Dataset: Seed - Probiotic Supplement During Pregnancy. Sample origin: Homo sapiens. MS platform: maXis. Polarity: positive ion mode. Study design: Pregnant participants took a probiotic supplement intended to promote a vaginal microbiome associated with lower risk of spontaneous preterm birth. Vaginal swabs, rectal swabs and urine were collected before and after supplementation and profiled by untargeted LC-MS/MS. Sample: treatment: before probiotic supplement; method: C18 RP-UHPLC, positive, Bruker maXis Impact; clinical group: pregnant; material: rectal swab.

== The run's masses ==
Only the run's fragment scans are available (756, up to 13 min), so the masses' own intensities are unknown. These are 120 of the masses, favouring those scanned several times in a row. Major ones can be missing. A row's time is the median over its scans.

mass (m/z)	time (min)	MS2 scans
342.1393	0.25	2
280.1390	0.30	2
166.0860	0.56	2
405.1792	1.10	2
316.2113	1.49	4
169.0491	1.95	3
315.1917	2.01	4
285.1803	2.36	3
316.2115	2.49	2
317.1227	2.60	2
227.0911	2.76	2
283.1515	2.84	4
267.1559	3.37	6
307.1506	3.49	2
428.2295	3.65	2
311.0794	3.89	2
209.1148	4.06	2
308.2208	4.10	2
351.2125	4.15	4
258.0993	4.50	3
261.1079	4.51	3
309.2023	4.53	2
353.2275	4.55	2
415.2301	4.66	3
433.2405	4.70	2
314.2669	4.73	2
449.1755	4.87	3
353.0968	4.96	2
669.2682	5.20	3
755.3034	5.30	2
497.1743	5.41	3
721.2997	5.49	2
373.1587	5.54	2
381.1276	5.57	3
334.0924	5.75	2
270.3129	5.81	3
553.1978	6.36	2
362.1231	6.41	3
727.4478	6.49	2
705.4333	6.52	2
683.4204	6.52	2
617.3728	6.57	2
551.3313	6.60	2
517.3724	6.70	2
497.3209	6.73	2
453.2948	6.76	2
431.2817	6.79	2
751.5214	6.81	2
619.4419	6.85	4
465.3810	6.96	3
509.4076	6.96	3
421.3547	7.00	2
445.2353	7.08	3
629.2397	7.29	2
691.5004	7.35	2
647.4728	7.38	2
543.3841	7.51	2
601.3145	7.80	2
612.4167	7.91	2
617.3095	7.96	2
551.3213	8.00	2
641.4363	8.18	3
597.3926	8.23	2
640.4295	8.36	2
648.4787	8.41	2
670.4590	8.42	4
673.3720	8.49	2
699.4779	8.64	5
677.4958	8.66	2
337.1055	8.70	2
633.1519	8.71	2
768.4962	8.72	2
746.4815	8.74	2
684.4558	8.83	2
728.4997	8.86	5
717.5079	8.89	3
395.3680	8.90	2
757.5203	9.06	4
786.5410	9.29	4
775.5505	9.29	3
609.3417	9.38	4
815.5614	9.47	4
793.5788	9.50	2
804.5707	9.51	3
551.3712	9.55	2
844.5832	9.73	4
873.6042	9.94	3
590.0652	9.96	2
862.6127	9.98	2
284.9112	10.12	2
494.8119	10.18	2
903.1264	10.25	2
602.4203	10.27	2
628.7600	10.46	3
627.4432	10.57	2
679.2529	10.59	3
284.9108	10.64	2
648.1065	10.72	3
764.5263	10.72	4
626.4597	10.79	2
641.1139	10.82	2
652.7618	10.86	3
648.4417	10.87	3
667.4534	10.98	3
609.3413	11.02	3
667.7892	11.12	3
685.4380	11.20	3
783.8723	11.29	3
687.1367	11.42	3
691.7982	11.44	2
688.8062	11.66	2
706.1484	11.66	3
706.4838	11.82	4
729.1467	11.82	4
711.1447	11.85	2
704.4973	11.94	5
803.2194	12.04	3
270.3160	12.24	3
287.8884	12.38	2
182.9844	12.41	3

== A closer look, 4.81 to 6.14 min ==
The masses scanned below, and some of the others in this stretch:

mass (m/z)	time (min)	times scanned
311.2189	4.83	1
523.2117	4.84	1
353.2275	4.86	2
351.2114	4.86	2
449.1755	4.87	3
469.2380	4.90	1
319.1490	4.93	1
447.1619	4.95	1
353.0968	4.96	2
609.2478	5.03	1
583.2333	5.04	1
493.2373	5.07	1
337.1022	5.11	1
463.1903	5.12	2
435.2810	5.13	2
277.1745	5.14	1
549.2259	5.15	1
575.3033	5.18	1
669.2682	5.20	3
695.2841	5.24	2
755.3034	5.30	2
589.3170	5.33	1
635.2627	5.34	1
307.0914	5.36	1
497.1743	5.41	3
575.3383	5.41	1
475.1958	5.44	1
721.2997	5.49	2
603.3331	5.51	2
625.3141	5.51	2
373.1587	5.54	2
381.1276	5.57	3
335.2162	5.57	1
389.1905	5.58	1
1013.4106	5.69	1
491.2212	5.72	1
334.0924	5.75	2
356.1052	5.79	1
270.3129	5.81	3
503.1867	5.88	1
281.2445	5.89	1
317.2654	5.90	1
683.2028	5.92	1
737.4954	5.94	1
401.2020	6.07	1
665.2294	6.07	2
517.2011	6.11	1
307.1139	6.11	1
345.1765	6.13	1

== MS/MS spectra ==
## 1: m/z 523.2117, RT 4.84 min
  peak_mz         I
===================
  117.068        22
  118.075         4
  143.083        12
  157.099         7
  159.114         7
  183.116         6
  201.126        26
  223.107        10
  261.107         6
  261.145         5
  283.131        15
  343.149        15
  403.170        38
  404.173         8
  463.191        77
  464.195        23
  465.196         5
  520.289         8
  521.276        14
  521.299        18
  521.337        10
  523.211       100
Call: Likely formula C24H36O11 ([M+Na]+, ion C24H36NaO11+). This scan alone may not settle the call. Estimated probability 0.85.
Assigned peaks:
- 523.211: C24H36NaO11+ (precursor)
- 463.191: C22H32NaO9+ (C2H4O2 lost)
- 403.170: C20H28NaO7+ (C4H8O4 lost)
- 343.149: C18H24NaO5+ (C6H12O6 lost)
- 261.145: C14H22NaO3+
- 261.107: C13H18NaO4+

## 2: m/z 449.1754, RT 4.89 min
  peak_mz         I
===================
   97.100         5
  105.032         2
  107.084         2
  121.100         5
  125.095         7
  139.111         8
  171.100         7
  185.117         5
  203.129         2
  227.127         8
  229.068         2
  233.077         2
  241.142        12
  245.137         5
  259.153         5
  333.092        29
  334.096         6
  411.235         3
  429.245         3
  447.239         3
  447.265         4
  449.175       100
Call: Tentative composition C21H30NaO9+. This scan alone may not settle the call. Estimated probability 0.69.
Assigned peaks:
- 449.175: C21H30NaO9+ (precursor)
- 333.092: C15H18NaO7+ (C6H12O2 lost)
- 233.077: C11H14NaO4+
- 229.068: C8H14NaO6+
- 203.129: C10H19O4+
- 171.100: C7H16NaO3+
- 97.100: C7H13+

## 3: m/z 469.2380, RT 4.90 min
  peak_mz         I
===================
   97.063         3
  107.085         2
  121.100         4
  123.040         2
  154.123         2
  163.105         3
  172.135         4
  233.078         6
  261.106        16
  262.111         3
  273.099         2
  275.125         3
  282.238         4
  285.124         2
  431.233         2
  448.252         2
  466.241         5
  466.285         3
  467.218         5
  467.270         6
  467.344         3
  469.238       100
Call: Tentative composition C26H38KO5+. This ion alone may not settle the call.

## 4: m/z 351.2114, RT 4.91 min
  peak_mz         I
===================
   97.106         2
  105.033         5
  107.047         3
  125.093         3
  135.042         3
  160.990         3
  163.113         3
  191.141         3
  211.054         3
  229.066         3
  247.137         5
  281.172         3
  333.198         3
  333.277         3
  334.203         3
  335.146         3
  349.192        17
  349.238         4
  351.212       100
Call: Tentative composition C18H32NaO5+. This scan alone may not settle the call.

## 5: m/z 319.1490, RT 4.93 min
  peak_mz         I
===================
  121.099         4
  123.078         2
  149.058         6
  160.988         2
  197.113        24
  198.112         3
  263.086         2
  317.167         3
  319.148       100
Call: Formula candidates: C13H23N2O7+ 0.13. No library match.

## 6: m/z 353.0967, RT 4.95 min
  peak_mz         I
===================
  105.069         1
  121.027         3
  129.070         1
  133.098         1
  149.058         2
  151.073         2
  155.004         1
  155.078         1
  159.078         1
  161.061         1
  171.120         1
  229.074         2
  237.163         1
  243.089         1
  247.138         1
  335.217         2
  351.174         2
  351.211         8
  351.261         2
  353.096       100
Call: Tentative composition C18H18NaO6+. This scan alone may not settle the call.

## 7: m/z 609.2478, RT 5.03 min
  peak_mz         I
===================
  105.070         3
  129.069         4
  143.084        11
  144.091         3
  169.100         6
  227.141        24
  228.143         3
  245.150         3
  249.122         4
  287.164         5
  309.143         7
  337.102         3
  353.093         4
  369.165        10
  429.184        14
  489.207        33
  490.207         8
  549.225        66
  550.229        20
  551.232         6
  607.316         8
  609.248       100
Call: Likely formula C28H42O13 ([M+Na]+, ion C28H42NaO13+). This scan alone may not settle the call. Estimated probability 0.90.
Assigned peaks:
- 609.248: C28H42NaO13+ (precursor)
- 549.225: C26H38NaO11+ (C2H4O2 lost)
- 489.207: C24H34NaO9+ (C4H8O4 lost)
- 429.184: C22H30NaO7+ (C6H12O6 lost)
- 369.165: C20H26NaO5+
- 337.102: C9H21O13+
- 245.150: C14H22NaO2+
- 105.070: C8H9+

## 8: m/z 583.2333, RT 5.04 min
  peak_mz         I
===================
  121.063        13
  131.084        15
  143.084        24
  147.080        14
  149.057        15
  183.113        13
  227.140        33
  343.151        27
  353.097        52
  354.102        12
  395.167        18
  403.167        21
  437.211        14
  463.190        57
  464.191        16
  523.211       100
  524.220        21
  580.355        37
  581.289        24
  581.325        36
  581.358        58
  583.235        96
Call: Tentative composition C26H40NaO13+. This scan alone may not settle the call. Estimated probability 0.70.
Assigned peaks:
- 583.235: C26H40NaO13+ (precursor)
- 523.211: C24H36NaO11+ (C2H4O2 lost)
- 463.190: C22H32NaO9+ (C4H8O4 lost)
- 437.211: C21H34NaO8+ (C5H6O5 lost)
- 343.151: C18H24NaO5+
- 227.140: C14H20NaO+
- 149.057: C7H10NaO2+
- 121.063: C6H10NaO+

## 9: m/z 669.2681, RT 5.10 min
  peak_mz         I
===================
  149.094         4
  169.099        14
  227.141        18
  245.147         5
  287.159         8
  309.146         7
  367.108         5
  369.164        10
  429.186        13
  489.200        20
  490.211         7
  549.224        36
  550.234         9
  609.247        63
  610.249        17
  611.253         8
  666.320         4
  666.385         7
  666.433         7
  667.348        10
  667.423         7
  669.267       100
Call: Tentative composition C30H46NaO15+. This scan alone may not settle the call. Estimated probability 0.72.
Assigned peaks:
- 669.267: C30H46NaO15+ (precursor)
- 609.247: C28H42NaO13+ (C2H4O2 lost)
- 549.224: C24H37O14+ (C6H9NaO lost)
- 429.186: C22H30NaO7+
- 369.164: C20H26NaO5+
- 287.159: C16H24NaO3+
- 149.094: C8H14NaO+

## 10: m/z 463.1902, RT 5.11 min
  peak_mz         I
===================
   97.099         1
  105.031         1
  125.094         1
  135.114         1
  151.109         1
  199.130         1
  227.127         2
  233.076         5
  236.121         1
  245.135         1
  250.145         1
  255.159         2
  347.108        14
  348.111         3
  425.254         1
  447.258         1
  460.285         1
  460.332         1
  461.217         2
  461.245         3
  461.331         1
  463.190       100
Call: Tentative composition C22H32NaO9+. This scan alone may not settle the call. Estimated probability 0.72.
Assigned peaks:
- 463.190: C22H32NaO9+ (precursor)
- 347.108: C16H20NaO7+ (C6H12O2 lost)
- 199.130: C9H20NaO3+
- 151.109: C8H16NaO+
- 125.094: C6H14NaO+
- 105.031: C5H6NaO+

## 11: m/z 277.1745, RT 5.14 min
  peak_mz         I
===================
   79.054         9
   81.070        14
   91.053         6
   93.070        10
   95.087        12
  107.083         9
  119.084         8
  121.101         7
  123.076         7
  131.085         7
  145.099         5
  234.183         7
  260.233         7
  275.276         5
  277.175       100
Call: Tentative composition C15H26NaO3+. This scan alone may not settle the call. Estimated probability 0.56.
Assigned peaks:
- 277.175: C15H26NaO3+ (precursor)
- 123.076: C6H12NaO+ (C9H14O2 lost)
- 95.087: C7H11+ (C8H15NaO3 lost)
- 93.070: C7H9+ (C8H17NaO3 lost)
- 81.070: C6H9+ (C9H17NaO3 lost)

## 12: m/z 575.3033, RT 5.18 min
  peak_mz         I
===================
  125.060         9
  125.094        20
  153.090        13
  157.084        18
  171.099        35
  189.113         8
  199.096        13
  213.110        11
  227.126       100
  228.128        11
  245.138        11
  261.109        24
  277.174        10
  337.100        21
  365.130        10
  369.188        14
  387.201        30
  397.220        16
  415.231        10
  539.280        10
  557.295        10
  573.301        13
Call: Tentative composition C28H47O12+.
Assigned peaks:
- 557.295: C28H45O11+ (H2O lost)
- 539.280: C28H43O10+ (2 H2O lost)
- 415.231: C21H35O8+ (C7H12O4 lost)
- 397.220: C21H33O7+ (C7H14O5 lost)
- 387.201: C19H31O8+ (C9H16O4 lost)
- 369.188: C19H29O7+
- 245.138: C12H21O5+
- 227.126: C12H19O4+
- 213.110: C11H17O4+
- 199.096: C10H15O4+
- 189.113: C9H17O4+
- 153.090: C9H13O2+
- 125.060: C7H9O2+

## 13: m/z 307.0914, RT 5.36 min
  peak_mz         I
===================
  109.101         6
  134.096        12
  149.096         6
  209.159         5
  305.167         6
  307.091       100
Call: Tentative composition C17H16NaO4+. This scan alone may not settle the call.

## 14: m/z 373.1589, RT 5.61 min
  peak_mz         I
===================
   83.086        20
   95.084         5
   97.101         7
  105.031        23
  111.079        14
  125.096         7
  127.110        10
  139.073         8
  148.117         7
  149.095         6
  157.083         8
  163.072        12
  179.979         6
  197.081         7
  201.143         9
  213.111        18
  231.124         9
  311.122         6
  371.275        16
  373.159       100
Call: Small ions: 97.101 C7H13+, 83.086 C6H11+. Formula: undetermined. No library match.

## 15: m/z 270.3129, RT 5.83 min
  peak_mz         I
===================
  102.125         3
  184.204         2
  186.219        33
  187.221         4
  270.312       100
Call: Tentative composition C18H40N+. This scan alone may not settle the call.

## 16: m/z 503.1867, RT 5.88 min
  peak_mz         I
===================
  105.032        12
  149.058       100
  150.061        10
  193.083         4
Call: Tentative composition C26H31O10+. This scan alone may not settle the call. Much of the strong signal is not assigned to this ion.

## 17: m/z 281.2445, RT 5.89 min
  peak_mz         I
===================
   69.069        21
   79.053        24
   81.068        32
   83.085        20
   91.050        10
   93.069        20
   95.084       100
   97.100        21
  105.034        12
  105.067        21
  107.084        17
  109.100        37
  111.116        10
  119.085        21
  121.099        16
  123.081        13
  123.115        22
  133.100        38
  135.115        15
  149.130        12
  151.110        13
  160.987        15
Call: Small ions: 111.116 C8H15+, 97.100 C7H13+, 83.085 C6H11+, 69.069 C5H9+. Formula: undetermined. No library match.

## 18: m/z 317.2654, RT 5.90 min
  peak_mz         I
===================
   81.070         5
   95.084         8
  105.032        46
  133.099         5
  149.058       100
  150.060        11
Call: Ion formula C18H37O4+; adduct and structure open. This scan alone may not settle the call. Much of the strong signal is not assigned to this ion.

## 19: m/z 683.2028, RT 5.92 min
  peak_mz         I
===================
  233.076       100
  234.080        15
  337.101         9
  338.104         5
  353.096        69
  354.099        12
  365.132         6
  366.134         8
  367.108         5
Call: Formula candidates: C38H32N2NaO9+ 0.14. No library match.

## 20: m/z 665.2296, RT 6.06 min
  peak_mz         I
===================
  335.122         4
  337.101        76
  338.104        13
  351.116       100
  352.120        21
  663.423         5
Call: Formula candidates: C28H41O18+ 0.33. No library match.

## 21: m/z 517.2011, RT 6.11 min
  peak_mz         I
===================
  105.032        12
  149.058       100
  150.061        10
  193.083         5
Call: Tentative composition C27H33O10+. This scan alone may not settle the call. Much of the strong signal is not assigned to this ion.

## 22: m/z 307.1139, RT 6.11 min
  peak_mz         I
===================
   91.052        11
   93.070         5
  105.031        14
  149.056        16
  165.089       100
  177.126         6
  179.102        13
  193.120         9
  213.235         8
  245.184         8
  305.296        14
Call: Formula candidates: C11H19N2O8+ 0.31. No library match.

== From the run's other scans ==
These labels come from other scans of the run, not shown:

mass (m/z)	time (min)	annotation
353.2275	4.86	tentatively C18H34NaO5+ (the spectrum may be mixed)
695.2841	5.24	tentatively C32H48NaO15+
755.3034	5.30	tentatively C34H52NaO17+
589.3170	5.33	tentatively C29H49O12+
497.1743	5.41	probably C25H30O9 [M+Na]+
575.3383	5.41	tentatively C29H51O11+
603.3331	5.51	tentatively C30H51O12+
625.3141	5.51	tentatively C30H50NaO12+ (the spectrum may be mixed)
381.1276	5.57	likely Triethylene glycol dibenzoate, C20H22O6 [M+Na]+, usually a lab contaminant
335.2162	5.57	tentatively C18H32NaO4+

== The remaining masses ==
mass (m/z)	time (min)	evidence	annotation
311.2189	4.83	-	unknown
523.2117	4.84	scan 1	probably C24H36O11 [M+Na]+
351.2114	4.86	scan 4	tentatively C18H32NaO5+
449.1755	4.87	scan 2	tentatively C21H30NaO9+
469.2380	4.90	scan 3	tentatively C26H38KO5+
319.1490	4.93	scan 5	unknown
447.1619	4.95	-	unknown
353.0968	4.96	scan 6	tentatively C18H18NaO6+
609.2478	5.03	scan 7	probably C28H42O13 [M+Na]+
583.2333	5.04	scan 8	tentatively C26H40NaO13+
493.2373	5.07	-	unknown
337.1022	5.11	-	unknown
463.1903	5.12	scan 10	tentatively C22H32NaO9+
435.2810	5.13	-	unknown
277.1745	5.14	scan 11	tentatively C15H26NaO3+
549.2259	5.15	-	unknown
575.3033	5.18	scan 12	tentatively C28H47O12+
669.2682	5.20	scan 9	tentatively C30H46NaO15+
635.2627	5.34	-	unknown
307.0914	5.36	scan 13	tentatively C17H16NaO4+
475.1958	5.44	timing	probably [M+H]+ of the molecule that gives 497.1743 (C25H30O9)
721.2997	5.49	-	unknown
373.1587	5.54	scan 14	unknown
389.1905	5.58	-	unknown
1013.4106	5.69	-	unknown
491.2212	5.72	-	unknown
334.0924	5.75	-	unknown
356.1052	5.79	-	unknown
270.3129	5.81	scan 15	tentatively C18H40N+
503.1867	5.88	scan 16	tentatively C26H31O10+ (the spectrum may be mixed)
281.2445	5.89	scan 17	unknown
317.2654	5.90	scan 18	probably C18H37O4+ (the spectrum may be mixed)
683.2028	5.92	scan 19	unknown
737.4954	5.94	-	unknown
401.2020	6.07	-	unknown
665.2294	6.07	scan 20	unknown
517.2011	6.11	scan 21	tentatively C27H33O10+ (the spectrum may be mixed)
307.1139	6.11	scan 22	unknown
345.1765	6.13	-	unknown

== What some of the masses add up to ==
- At 5.41 min, 2 masses probably come from one molecule, C25H30O9: 497.1743 [M+Na]+ and 475.1958 [M+H]+.